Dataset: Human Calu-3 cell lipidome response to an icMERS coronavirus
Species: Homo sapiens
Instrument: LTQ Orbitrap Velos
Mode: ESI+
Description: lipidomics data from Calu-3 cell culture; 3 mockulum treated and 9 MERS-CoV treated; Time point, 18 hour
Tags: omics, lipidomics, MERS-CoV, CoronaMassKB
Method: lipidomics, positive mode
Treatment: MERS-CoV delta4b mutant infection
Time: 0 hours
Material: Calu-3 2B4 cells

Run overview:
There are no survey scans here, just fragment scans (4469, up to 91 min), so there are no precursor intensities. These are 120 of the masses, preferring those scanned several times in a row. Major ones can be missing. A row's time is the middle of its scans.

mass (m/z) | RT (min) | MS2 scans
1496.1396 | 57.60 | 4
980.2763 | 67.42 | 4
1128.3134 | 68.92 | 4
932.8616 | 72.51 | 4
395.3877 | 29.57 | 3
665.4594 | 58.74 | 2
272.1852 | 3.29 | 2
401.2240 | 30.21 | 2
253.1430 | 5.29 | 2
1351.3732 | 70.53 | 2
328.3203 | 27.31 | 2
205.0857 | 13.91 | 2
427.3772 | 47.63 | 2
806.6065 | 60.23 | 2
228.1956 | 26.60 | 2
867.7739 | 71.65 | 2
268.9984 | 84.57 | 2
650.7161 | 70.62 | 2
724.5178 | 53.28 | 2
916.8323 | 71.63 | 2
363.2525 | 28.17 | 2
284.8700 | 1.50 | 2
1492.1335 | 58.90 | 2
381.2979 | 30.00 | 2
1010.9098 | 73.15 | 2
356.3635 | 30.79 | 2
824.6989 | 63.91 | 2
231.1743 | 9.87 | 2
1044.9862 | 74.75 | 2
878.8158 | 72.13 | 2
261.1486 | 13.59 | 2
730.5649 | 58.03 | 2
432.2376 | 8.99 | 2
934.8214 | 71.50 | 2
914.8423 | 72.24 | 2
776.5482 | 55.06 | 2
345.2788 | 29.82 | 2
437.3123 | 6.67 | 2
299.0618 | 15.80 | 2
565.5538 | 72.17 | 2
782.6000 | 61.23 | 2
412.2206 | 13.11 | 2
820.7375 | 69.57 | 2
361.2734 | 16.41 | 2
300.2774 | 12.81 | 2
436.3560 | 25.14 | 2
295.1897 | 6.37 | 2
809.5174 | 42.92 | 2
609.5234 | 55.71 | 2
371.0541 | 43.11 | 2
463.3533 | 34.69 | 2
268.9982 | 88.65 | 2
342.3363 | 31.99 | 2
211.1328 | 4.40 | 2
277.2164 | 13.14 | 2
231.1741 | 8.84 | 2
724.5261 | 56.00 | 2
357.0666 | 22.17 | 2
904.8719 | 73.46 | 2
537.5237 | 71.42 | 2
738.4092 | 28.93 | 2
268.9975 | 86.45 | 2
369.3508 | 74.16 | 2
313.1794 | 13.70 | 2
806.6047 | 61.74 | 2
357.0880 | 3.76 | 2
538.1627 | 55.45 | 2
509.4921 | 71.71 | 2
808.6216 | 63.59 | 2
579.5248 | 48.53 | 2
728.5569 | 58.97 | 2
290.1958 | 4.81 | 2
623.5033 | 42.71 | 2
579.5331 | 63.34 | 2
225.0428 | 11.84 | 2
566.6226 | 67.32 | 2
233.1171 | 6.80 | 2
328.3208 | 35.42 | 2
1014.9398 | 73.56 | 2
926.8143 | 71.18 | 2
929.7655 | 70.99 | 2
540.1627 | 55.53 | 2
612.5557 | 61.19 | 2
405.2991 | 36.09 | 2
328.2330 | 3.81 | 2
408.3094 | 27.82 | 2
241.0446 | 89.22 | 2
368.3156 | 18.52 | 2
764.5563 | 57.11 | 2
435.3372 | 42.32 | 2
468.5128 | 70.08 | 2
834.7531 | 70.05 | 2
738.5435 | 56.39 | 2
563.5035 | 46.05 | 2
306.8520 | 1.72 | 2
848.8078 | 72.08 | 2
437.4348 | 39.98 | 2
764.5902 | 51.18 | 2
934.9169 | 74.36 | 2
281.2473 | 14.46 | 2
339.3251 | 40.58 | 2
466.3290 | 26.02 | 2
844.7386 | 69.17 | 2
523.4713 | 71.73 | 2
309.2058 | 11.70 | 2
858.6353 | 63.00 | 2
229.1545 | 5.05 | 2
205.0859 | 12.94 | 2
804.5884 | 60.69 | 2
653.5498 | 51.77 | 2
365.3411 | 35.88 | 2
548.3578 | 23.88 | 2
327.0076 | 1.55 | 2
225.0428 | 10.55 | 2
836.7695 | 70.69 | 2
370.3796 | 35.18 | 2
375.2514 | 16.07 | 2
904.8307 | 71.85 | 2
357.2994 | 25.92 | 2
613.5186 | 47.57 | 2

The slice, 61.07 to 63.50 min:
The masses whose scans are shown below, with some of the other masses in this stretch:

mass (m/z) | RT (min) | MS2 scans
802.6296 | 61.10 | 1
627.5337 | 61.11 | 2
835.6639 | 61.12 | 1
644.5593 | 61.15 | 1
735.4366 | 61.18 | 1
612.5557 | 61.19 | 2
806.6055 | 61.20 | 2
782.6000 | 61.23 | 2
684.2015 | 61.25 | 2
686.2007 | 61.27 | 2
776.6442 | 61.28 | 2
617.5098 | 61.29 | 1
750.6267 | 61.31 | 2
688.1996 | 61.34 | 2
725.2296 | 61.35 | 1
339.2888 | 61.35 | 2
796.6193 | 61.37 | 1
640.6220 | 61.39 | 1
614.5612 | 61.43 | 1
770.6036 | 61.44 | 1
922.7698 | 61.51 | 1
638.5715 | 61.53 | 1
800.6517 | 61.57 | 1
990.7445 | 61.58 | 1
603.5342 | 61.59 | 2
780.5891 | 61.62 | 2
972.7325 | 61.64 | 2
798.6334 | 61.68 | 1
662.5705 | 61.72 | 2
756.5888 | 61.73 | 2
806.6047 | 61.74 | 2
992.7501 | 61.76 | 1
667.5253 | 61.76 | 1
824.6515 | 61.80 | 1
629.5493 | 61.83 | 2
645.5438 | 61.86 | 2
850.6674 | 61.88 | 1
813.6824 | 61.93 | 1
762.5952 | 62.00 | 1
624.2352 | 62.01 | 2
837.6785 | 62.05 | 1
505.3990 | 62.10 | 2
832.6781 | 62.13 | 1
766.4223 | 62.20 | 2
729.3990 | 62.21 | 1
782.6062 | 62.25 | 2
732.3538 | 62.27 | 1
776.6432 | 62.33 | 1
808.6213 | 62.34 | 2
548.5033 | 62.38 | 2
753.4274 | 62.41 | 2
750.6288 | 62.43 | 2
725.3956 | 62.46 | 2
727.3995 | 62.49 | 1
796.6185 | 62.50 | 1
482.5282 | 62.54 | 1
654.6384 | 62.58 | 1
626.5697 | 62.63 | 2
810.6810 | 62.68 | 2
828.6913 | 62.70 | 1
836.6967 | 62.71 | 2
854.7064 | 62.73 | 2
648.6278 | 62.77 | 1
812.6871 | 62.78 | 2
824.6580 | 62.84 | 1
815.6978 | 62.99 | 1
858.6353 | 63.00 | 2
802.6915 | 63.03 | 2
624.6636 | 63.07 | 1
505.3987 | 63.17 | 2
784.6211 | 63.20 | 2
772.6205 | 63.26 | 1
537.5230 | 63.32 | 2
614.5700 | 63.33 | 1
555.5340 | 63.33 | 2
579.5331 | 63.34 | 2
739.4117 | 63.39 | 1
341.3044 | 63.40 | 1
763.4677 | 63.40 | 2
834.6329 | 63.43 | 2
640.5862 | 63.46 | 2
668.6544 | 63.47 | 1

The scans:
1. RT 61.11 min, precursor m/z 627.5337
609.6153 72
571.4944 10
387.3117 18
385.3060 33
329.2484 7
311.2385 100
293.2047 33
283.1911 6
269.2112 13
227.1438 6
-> Tentative composition C41H71O4+. A better scan would help confirm this. Some main peaks are unassigned, so the spectrum may be mixed.

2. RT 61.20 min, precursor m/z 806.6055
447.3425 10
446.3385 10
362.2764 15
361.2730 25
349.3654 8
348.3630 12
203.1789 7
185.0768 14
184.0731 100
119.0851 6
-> Tentative composition C47H85NO7P+. Likely class: Glycerophospholipids.
Assigned peaks: 119.0851 C9H11+; 184.0731 C5H15NO4P+; 203.1789 C15H23+; 348.3630 C24H46N+; 361.2730 C23H37O3+; 446.3385 C24H49NO4P+

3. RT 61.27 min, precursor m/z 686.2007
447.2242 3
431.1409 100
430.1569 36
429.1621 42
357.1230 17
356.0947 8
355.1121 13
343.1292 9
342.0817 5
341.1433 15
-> Reads as siloxane background ion. A better scan would help confirm this.

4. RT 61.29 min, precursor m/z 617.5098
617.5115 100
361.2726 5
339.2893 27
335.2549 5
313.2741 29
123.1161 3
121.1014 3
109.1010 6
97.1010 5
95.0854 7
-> Tentative composition C37H70NaO5+.
Assigned peaks: 95.0854 C7H11+; 97.1010 C7H13+; 109.1010 C8H13+; 121.1014 C9H13+; 123.1161 C9H15+; 313.2741 C19H37O3+; 335.2549 C19H36NaO3+; 339.2893 C21H39O3+; 361.2726 C21H38NaO3+; 617.5115 precursor

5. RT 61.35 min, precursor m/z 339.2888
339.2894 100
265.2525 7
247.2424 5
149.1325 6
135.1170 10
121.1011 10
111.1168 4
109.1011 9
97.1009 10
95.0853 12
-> The ion is C21H39O3+. May be an in-source fragment.
Assigned peaks: 95.0853 C7H11+; 97.1009 C7H13+; 109.1011 C8H13+; 111.1168 C8H15+; 121.1011 C9H13+; 135.1170 C10H15+; 149.1325 C11H17+; 247.2424 C18H31+ (loss of C3H8O3); 265.2525 C18H33O+ (loss of C3H6O2); 339.2894 precursor

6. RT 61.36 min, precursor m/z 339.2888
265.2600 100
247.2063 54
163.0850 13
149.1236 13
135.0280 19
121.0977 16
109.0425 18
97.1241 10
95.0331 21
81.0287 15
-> Tentative composition C21H39O3+. Some main peaks are unassigned, so the spectrum may be mixed.

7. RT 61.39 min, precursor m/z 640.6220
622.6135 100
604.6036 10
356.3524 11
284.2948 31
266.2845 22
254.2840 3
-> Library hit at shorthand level: Cer 40:0;O3 | C40H81NO4 | [M+H]+. Belongs to ceramide.
Assigned peaks: 254.2840 C17H36N+; 266.2845 C18H36N+; 284.2948 C18H38NO+; 356.3524 C22H46NO2+; 604.6036 C40H78NO2+ (loss of 2 H2O); 622.6135 C40H80NO3+ (loss of H2O)

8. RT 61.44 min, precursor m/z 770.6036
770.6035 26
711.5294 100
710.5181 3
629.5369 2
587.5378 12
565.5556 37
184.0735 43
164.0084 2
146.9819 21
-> Tentative composition C42H86NNaO7P+. Likely class: Glycerophospholipids.
Assigned peaks: 146.9819 C2H5NaO4P+; 565.5556 C37H73O3+; 711.5294 C39H77NaO7P+ (loss of C3H9N); 770.6035 precursor

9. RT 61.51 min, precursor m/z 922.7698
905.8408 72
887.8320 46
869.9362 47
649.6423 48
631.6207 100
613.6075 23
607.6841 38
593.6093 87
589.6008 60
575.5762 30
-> The ion is C55H104NO9+. A better scan would help confirm this.

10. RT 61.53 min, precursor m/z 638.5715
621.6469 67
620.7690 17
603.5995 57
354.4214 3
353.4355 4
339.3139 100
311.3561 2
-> The ion is C39H76NO5+. A better scan would help confirm this. Some main peaks are unassigned, so the spectrum may be mixed.

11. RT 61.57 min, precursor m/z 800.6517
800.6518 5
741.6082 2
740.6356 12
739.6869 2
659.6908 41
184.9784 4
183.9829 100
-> Tentative composition C46H91NO7P+. Some main peaks are unassigned, so the spectrum may be mixed.

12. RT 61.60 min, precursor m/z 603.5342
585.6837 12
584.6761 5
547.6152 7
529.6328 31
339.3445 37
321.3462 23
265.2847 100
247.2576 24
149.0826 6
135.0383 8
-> The ion is C39H71O4+. A better scan would help confirm this. Some main peaks are unassigned, so the spectrum may be mixed.

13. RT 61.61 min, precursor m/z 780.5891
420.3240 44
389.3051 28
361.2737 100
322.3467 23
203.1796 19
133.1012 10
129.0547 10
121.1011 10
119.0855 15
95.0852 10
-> The ion is C45H83NO7P+. Likely class: Glycerophospholipids.
Assigned peaks: 95.0852 C7H11+; 119.0855 C9H11+; 121.1011 C9H13+; 129.0547 C6H9O3+; 133.1012 C10H13+; 203.1796 C15H23+; 322.3467 C22H44N+; 361.2737 C23H37O3+; 389.3051 C25H41O3+

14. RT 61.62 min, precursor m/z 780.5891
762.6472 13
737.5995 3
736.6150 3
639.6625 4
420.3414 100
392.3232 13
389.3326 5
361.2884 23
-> The ion is C45H83NO7P+. A better scan would help confirm this.

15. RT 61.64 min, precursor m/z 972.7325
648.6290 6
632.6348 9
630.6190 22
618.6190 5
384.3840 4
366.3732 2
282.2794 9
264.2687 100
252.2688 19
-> C54H102NO13+; most likely C54H101NO13 as [M+H]+. No structure assigned. Likely class: Sphingolipids.
Assigned peaks: 252.2688 C17H34N+; 264.2687 C18H34N+; 282.2794 C18H36NO+; 384.3840 C24H50NO2+; 618.6190 C41H80NO2+; 630.6190 C42H80NO2+; 632.6348 C42H82NO2+; 648.6290 C42H82NO3+

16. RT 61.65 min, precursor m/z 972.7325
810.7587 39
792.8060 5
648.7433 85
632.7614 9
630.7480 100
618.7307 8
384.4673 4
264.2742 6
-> The ion is C54H102NO13+. A better scan would help confirm this.

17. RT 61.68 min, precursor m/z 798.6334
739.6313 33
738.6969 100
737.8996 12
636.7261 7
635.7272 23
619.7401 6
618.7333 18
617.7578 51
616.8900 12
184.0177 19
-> Tentative composition C46H89NO7P+. A better scan would help confirm this. Some main peaks are unassigned, so the spectrum may be mixed.

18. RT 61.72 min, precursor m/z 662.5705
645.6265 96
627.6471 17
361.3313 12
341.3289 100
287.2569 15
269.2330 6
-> The ion is C41H76NO5+. A better scan would help confirm this.
Assigned peaks: 287.2569 C17H35O3+; 361.3313 C21H45O4+

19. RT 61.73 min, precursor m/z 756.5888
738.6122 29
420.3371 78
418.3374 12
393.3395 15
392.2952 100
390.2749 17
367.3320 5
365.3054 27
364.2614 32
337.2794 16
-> The ion is C43H83NO7P+. Likely class: Glycerophospholipids.
Assigned peaks: 364.2614 C18H39NO4P+; 365.3054 C23H41O3+; 390.2749 C20H41NO4P+; 392.2952 C27H38NO+; 393.3395 C28H43N+•

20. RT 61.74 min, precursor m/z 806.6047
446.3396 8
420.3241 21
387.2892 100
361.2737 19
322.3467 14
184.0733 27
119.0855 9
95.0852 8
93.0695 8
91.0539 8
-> The ion is C47H85NO7P+. Likely class: Glycerophospholipids.
Assigned peaks: 91.0539 C7H7+; 93.0695 C7H9+; 95.0852 C7H11+; 119.0855 C9H11+; 184.0733 C5H15NO4P+; 322.3467 C22H44N+; 361.2737 C23H37O3+; 387.2892 C25H39O3+; 446.3396 C24H49NO4P+

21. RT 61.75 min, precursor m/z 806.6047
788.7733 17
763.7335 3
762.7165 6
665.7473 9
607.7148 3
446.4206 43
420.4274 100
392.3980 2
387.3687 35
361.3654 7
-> The ion is C47H85NO7P+. A better scan would help confirm this. Some main peaks are unassigned, so the spectrum may be mixed.

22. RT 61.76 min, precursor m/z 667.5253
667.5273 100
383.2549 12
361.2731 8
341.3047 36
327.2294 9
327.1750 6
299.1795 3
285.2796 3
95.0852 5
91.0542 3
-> Tentative composition C41H72NaO5+.
Assigned peaks: 91.0542 C7H7+; 95.0852 C7H11+; 285.2796 C18H37O2+; 327.2294 C20H32NaO2+; 341.3047 C21H41O3+; 361.2731 C23H37O3+; 383.2549 C23H36NaO3+; 667.5273 precursor

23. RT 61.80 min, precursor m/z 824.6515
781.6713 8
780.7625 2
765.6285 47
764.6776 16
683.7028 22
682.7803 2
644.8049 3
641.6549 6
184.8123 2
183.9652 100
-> Tentative composition C48H91NO7P+. A better scan would help confirm this.

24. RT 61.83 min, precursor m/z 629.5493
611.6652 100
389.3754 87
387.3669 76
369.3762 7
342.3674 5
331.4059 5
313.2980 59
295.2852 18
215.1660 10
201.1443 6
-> The ion is C41H73O4+. A better scan would help confirm this. Some main peaks are unassigned, so the spectrum may be mixed.

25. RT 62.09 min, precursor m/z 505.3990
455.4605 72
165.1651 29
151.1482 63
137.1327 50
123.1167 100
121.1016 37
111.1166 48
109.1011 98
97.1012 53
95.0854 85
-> Tentative composition C30H53N2O4+. A better scan would help confirm this.
Assigned peaks: 95.0854 C7H11+; 97.1012 C7H13+; 109.1011 C8H13+; 111.1166 C8H15+; 121.1016 C9H13+; 123.1167 C9H15+; 137.1327 C10H17+; 151.1482 C11H19+

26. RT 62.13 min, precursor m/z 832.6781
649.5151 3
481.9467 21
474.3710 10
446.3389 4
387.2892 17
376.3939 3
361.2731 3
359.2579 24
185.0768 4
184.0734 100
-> Level 3: PC 39:0 | C47H94NO8P | [M+H]+. Sum composition; the individual chains are not resolved.
Assigned peaks: 184.0734 C5H15NO4P+; 359.2579 C23H35O3+; 387.2892 C25H39O3+; 474.3710 C26H53NO4P+

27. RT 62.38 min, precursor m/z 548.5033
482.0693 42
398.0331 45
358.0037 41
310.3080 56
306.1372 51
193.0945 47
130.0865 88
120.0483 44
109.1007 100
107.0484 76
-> The ion is C35H66NO3+. A better scan would help confirm this.

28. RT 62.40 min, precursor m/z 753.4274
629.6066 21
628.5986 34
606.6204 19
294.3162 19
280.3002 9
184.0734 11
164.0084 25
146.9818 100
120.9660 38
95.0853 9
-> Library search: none. Formula: undetermined. By mass alone: 95.0853 C7H11+.

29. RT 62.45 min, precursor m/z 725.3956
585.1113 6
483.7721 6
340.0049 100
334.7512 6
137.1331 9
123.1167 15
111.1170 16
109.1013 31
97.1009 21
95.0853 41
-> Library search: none. Formula: undetermined. By mass alone: 137.1331 C10H17+, 123.1167 C9H15+, 111.1170 C8H15+, 109.1013 C8H13+, 97.1009 C7H13+, 95.0853 C7H11+.

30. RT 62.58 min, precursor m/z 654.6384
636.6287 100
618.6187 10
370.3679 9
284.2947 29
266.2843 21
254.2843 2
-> C41H84NO4+; most likely C41H83NO4 as [M+H]+. No structure assigned. Likely class: Sphingolipids.
Assigned peaks: 266.2843 C18H36N+; 284.2947 C18H38NO+; 370.3679 C23H48NO2+; 618.6187 C41H80NO2+ (loss of 2 H2O); 636.6287 C41H82NO3+ (loss of H2O)

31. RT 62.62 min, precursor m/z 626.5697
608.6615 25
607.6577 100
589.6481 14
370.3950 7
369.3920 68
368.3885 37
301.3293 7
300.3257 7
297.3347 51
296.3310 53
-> Tentative composition C38H76NO5+. A better scan would help confirm this.

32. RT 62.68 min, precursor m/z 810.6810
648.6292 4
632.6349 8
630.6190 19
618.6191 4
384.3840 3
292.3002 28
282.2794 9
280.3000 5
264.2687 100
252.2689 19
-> Lipid: HexCer 18:1;O2/24:1 (C48H91NO8, [M+H]+).
Assigned peaks: 252.2689 C17H34N+; 264.2687 C18H34N+; 280.3000 C19H38N+; 282.2794 C18H36NO+; 292.3002 C20H38N+; 618.6191 C41H80NO2+; 630.6190 C42H80NO2+; 632.6349 C42H82NO2+; 648.6292 C42H82NO3+

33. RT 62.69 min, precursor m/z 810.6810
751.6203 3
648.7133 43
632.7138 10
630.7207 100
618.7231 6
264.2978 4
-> The ion is C48H92NO8+. A better scan would help confirm this. Some main peaks are unassigned, so the spectrum may be mixed.

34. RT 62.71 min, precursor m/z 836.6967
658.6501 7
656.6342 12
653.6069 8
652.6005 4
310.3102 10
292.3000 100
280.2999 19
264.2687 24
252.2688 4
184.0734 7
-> A weak lead: HexCer 44:3;O2, C50H93NO8, [M+H]+.
Assigned peaks: 252.2688 C17H34N+; 264.2687 C18H34N+; 280.2999 C19H38N+; 292.3000 C20H38N+; 310.3102 C20H40NO+; 653.6069 C41H81O5+; 656.6342 C44H82NO2+; 658.6501 C44H84NO2+

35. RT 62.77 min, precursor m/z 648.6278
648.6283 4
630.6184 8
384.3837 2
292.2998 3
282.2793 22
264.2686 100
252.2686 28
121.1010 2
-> [M+H]+ of Cer 18:1;O2/24:1, C42H81NO3 (rule-based lipid annotation). Double-bond positions are not determined.
Assigned peaks: 252.2686 C17H34N+; 264.2686 C18H34N+; 282.2793 C18H36NO+; 630.6184 C42H80NO2+ (loss of H2O); 648.6283 precursor

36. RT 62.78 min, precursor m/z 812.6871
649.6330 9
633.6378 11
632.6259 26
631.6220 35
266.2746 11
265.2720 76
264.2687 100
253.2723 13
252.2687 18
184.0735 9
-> Tentative composition C48H92NO8+. What was isolated is the M+2 isotope of that ion.

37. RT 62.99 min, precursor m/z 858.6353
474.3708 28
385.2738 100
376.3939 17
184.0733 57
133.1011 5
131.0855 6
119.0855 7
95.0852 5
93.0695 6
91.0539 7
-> The ion is C51H89NO7P+. Likely class: Glycerophospholipids.
Assigned peaks: 91.0539 C7H7+; 93.0695 C7H9+; 95.0852 C7H11+; 119.0855 C9H11+; 131.0855 C10H11+; 133.1011 C10H13+; 184.0733 C5H15NO4P+; 376.3939 C26H50N+; 385.2738 C25H37O3+

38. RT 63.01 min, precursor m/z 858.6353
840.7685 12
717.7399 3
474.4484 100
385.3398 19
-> The ion is C51H89NO7P+. A better scan would help confirm this.

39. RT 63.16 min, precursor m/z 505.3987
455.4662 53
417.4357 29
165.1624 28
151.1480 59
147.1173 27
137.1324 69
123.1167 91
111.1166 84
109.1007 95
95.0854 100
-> Tentative composition C30H53N2O4+.
Assigned peaks: 95.0854 C7H11+; 109.1007 C8H13+; 111.1166 C8H15+; 123.1167 C9H15+; 137.1324 C10H17+; 147.1173 C11H15+; 151.1480 C11H19+

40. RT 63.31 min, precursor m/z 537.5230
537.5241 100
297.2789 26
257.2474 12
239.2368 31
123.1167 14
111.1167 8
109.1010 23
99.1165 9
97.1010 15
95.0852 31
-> Tentative composition C35H69O3+. This ion alone may not settle the call.
Assigned peaks: 95.0852 C7H11+; 97.1010 C7H13+; 99.1165 C7H15+; 109.1010 C8H13+; 111.1167 C8H15+; 123.1167 C9H15+; 239.2368 C16H31O+; 257.2474 C16H33O2+; 297.2789 C19H37O2+; 537.5241 precursor

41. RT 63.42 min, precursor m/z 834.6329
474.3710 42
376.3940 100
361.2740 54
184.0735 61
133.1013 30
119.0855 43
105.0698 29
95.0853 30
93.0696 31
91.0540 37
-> The ion is C49H89NO7P+. Likely class: Glycerophospholipids.
Assigned peaks: 91.0540 C7H7+; 93.0696 C7H9+; 95.0853 C7H11+; 105.0698 C8H9+; 119.0855 C9H11+; 133.1013 C10H13+; 184.0735 C5H15NO4P+; 361.2740 C23H37O3+; 376.3940 C26H50N+; 474.3710 C26H53NO4P+

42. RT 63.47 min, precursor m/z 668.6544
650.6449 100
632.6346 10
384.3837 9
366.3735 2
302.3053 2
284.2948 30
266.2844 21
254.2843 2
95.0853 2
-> C42H86NO4+; most likely C42H85NO4 as [M+H]+. No structure assigned. Likely class: Sphingolipids.
Assigned peaks: 266.2844 C18H36N+; 284.2948 C18H38NO+; 384.3837 C24H50NO2+; 632.6346 C42H82NO2+ (loss of 2 H2O); 650.6449 C42H84NO3+ (loss of H2O)

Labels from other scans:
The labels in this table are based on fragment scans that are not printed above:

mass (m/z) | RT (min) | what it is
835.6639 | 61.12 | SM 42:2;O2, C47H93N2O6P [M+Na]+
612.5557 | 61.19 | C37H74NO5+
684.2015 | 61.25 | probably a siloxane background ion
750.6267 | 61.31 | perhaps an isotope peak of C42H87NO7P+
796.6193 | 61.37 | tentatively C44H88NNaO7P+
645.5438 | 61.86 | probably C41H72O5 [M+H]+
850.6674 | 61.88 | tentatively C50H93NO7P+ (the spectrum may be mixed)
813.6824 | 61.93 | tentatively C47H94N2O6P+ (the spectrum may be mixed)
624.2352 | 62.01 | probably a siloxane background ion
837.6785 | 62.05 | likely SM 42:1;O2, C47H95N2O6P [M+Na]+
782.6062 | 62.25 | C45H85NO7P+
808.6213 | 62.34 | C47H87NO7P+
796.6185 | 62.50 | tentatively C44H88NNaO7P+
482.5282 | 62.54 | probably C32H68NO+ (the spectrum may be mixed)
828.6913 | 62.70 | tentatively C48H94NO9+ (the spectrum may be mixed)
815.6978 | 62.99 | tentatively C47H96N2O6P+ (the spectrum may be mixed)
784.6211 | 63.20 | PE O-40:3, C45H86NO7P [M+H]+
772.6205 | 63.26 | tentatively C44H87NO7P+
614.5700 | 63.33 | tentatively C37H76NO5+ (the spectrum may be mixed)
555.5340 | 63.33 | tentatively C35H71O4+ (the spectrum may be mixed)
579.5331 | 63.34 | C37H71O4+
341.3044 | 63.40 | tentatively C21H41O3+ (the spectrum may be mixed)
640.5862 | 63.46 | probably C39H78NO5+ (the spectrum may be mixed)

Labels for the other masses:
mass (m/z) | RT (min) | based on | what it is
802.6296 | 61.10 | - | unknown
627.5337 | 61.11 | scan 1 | tentatively C41H71O4+ (the spectrum may be mixed)
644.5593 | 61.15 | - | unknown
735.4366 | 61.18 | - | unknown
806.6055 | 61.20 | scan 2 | tentatively C47H85NO7P+
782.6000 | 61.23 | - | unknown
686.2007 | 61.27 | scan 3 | probably a siloxane background ion
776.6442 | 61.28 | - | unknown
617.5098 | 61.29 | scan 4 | tentatively C37H70NaO5+
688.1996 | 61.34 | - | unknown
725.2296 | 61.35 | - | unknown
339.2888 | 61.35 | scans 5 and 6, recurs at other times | C21H39O3+ (perhaps background, or a peak's tail)
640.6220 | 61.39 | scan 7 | putatively Cer 40:0;O3, C40H81NO4 [M+H]+
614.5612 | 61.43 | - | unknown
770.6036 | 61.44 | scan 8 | tentatively C42H86NNaO7P+
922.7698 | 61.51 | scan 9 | probably C55H104NO9+
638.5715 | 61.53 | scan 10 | probably C39H76NO5+ (the spectrum may be mixed)
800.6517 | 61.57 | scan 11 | tentatively C46H91NO7P+ (the spectrum may be mixed)
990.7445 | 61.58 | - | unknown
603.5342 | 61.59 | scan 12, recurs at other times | probably C39H71O4+ (the spectrum may be mixed) (perhaps background, or a peak's tail)
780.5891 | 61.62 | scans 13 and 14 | C45H83NO7P+
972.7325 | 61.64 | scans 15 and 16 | probably C54H101NO13 [M+H]+
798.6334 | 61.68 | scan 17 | tentatively C46H89NO7P+ (the spectrum may be mixed)
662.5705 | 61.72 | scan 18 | probably C41H76NO5+
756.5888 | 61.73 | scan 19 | C43H83NO7P+
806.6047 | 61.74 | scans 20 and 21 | C47H85NO7P+
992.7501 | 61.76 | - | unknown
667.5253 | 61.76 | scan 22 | tentatively C41H72NaO5+
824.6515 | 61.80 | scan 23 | tentatively C48H91NO7P+
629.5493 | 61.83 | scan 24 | probably C41H73O4+ (the spectrum may be mixed)
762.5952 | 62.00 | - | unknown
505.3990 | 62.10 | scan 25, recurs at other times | tentatively C30H53N2O4+ (perhaps background, or a peak's tail)
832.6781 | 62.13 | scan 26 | PC 39:0, C47H94NO8P [M+H]+
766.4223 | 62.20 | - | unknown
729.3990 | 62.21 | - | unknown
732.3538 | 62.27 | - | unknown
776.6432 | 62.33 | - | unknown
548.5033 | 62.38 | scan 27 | probably C35H66NO3+
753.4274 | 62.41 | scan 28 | unknown
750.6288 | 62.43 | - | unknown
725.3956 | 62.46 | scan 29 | unknown
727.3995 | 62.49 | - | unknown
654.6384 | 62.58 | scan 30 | probably C41H83NO4 [M+H]+
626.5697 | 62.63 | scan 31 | tentatively C38H76NO5+
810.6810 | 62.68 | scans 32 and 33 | HexCer 18:1;O2/24:1, C48H91NO8 [M+H]+
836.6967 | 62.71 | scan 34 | tentatively HexCer 44:3;O2, C50H93NO8 [M+H]+
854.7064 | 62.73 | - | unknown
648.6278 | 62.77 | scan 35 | Cer 18:1;O2/24:1, C42H81NO3 [M+H]+
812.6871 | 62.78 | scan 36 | perhaps an isotope peak of C48H92NO8+
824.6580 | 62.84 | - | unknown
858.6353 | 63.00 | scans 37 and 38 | C51H89NO7P+
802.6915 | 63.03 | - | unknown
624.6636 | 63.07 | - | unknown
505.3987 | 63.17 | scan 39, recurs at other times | tentatively C30H53N2O4+ (perhaps background, or a peak's tail)
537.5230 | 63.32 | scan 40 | tentatively C35H69O3+
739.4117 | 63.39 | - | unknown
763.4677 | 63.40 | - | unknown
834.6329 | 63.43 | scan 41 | C49H89NO7P+
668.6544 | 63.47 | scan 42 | probably C42H85NO4 [M+H]+